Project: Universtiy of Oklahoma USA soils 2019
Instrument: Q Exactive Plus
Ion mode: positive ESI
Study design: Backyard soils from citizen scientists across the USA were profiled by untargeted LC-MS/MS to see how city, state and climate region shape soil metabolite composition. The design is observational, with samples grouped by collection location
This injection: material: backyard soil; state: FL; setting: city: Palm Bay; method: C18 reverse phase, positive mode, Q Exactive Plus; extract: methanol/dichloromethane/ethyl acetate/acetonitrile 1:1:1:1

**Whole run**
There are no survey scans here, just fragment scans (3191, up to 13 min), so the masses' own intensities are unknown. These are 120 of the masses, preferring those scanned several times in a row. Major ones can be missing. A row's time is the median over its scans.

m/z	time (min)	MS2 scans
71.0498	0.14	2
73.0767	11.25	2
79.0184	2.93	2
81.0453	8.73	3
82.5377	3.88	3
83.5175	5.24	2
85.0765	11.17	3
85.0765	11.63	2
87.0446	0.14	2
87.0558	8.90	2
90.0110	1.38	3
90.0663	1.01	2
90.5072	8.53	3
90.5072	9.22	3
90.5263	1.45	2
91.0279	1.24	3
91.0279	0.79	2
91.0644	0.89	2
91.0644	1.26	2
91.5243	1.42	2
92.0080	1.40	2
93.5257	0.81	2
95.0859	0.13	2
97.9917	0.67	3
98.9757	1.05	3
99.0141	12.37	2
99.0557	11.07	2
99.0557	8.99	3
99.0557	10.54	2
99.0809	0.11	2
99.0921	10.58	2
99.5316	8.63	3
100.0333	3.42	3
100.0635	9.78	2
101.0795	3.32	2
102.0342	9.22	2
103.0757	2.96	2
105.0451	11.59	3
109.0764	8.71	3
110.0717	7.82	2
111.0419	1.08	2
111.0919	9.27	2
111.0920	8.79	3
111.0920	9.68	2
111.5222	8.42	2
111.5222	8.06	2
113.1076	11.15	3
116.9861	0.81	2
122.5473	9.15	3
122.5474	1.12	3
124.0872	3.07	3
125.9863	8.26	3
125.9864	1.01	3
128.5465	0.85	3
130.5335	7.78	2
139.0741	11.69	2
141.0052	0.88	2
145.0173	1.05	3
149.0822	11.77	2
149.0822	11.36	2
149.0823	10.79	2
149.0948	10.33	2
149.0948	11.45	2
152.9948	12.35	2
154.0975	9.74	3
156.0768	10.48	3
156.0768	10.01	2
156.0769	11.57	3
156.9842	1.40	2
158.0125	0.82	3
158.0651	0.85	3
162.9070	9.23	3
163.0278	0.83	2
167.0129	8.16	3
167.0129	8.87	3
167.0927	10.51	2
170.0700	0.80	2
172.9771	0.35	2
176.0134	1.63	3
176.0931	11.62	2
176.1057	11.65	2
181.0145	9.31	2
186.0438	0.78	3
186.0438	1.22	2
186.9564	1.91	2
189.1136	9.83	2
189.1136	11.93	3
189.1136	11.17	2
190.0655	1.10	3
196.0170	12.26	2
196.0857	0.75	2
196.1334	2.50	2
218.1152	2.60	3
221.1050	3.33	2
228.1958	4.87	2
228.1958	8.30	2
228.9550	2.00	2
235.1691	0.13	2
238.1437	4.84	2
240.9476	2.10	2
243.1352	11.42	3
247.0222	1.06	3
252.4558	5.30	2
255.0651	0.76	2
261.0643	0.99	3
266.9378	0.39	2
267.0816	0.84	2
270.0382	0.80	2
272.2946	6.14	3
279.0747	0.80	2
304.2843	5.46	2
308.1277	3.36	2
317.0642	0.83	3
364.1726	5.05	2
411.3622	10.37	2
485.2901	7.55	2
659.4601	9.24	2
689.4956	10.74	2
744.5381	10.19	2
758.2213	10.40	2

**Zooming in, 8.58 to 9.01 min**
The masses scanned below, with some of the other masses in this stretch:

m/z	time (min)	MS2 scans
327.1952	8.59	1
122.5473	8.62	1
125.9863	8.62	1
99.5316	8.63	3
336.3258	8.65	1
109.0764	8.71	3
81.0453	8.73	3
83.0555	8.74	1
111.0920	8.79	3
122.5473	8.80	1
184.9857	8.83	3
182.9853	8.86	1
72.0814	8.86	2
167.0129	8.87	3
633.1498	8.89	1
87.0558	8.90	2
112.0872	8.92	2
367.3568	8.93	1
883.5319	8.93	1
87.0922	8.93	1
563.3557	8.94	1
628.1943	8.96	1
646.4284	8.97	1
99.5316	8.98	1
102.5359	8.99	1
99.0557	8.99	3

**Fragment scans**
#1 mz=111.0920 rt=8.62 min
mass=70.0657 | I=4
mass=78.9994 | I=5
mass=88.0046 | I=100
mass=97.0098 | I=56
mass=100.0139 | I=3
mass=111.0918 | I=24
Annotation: The ion is C6H11N2+. A better scan would help confirm this. Some main peaks are unassigned, so the spectrum may be mixed.

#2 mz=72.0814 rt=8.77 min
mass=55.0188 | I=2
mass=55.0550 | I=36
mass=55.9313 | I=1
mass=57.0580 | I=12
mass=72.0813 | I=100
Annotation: Tentative composition C4H10N+. (p = 0.87).
Assigned peaks:
- m/z 55.0550 C4H7+ (NH3 lost)
- m/z 72.0813 precursor

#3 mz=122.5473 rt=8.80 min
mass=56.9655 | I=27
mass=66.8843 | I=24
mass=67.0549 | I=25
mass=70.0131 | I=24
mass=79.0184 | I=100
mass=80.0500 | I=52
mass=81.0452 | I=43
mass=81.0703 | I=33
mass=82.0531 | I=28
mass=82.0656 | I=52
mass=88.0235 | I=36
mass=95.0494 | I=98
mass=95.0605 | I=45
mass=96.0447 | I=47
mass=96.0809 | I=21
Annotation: No annotation.

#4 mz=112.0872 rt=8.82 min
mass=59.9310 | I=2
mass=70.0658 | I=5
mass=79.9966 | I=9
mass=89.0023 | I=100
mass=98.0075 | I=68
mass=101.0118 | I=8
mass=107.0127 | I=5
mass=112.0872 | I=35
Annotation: Ion C5H10N3+, likely [M+H]+ of C5H9N3; structure open. Some main peaks are unassigned, so the spectrum may be mixed.

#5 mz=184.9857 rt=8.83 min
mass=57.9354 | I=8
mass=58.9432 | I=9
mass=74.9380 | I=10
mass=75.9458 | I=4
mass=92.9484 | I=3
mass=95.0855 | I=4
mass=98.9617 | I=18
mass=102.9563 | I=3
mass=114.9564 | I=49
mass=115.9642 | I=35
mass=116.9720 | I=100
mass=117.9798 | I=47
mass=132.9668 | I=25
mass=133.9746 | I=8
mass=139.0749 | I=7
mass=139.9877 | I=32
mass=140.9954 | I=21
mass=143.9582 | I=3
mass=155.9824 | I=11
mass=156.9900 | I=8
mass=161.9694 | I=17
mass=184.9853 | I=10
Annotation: Likely inorganic or metal-containing ion. (p = 0.80)

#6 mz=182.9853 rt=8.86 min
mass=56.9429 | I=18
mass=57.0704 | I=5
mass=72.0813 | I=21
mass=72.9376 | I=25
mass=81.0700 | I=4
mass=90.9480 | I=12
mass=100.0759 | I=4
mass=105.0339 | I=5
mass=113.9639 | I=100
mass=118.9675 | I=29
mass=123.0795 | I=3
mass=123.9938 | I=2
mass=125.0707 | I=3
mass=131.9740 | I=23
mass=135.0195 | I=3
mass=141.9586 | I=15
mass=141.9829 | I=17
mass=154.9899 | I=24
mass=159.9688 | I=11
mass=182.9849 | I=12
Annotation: Likely inorganic or metal-containing ion. (p = 0.80)

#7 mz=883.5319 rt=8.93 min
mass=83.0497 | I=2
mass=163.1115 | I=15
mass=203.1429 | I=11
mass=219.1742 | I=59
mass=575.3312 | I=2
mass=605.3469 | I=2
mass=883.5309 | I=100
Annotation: Tentative composition C52H76NaO10+. This ion alone may not settle the call. (p = 0.73).
Assigned peaks:
- m/z 163.1115 C11H15O+
- m/z 203.1429 C14H19O+
- m/z 219.1742 C15H23O+
- m/z 883.5309 precursor

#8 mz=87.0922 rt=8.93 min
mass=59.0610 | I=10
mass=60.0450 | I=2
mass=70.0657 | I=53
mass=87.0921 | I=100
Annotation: Tentatively Piperazine, C1CNCCN1 (C4H10N2, [M+H]+). (p = 0.69).
Assigned peaks:
- m/z 59.0610 C2H7N2+ (C2H4 lost)
- m/z 70.0657 C4H8N+ (NH3 lost)
- m/z 87.0921 precursor
Ranked candidates for C4H10N2 [M+H]+:
- Piperazine, C1CNCCN1: 0.69
- pyrrolidin-3-amine, NC1CCNC1: 0.04
- none of these: 0.27

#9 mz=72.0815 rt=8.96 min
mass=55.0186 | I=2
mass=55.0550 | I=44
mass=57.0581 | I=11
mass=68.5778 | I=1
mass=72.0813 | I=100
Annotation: Tentative composition C4H10N+. (p = 0.87).
Assigned peaks:
- m/z 55.0550 C4H7+ (NH3 lost)
- m/z 72.0813 precursor

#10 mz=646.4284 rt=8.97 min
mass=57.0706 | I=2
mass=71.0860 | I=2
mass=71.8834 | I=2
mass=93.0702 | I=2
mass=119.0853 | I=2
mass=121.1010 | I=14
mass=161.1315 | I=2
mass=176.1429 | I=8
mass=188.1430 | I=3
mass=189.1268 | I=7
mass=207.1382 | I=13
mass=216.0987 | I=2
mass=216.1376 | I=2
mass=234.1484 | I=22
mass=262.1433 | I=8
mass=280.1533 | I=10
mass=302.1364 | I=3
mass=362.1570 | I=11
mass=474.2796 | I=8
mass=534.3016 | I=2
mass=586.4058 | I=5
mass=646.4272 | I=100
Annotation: Tentative composition C35H61NNaO8+. A better scan would help confirm this. (p = 0.67).
Assigned peaks:
- m/z 57.0706 C4H9+
- m/z 71.0860 C5H11+
- m/z 93.0702 C7H9+
- m/z 119.0853 C9H11+
- m/z 121.1010 C9H13+
- m/z 176.1429 C12H18N+
- m/z 188.1430 C13H18N+
- m/z 207.1382 C13H19O2+
- m/z 216.0987 C11H15NNaO2+
- m/z 302.1364 C15H21NNaO4+
- m/z 362.1570 C17H25NNaO6+
- m/z 534.3016 C27H45NNaO8+
- m/z 586.4058 C33H57NNaO6+ (C2H4O2 lost)
- m/z 646.4272 precursor

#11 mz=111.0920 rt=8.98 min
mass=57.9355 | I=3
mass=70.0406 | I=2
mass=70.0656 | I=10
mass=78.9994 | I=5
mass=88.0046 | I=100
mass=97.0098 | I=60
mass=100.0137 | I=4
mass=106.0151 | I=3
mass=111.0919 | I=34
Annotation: The ion is C6H11N2+. A better scan would help confirm this. Some main peaks are unassigned, so the spectrum may be mixed.

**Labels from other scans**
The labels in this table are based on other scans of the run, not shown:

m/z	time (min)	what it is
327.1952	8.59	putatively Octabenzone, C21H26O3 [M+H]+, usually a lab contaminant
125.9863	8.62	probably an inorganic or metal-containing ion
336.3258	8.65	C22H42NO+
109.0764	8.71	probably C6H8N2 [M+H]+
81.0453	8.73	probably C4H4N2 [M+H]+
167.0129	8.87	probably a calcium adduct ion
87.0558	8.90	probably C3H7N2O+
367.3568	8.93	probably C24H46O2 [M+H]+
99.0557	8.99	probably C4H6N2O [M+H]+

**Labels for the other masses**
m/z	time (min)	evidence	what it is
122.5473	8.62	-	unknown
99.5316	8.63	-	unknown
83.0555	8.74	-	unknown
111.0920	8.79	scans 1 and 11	probably C6H11N2+ (the spectrum may be mixed)
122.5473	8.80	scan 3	unknown
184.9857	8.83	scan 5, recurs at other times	probably an inorganic or metal-containing ion (perhaps background, or a peak's tail)
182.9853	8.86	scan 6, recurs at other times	probably an inorganic or metal-containing ion (perhaps background, or a peak's tail)
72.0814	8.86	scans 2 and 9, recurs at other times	tentatively C4H10N+ (perhaps background, or a peak's tail)
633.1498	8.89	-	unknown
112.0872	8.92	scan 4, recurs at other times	probably C5H9N3 [M+H]+ (the spectrum may be mixed) (perhaps background, or a peak's tail)
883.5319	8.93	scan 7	tentatively C52H76NaO10+
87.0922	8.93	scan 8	tentatively Piperazine, C4H10N2 [M+H]+
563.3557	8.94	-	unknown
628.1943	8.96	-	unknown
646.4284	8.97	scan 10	tentatively C35H61NNaO8+
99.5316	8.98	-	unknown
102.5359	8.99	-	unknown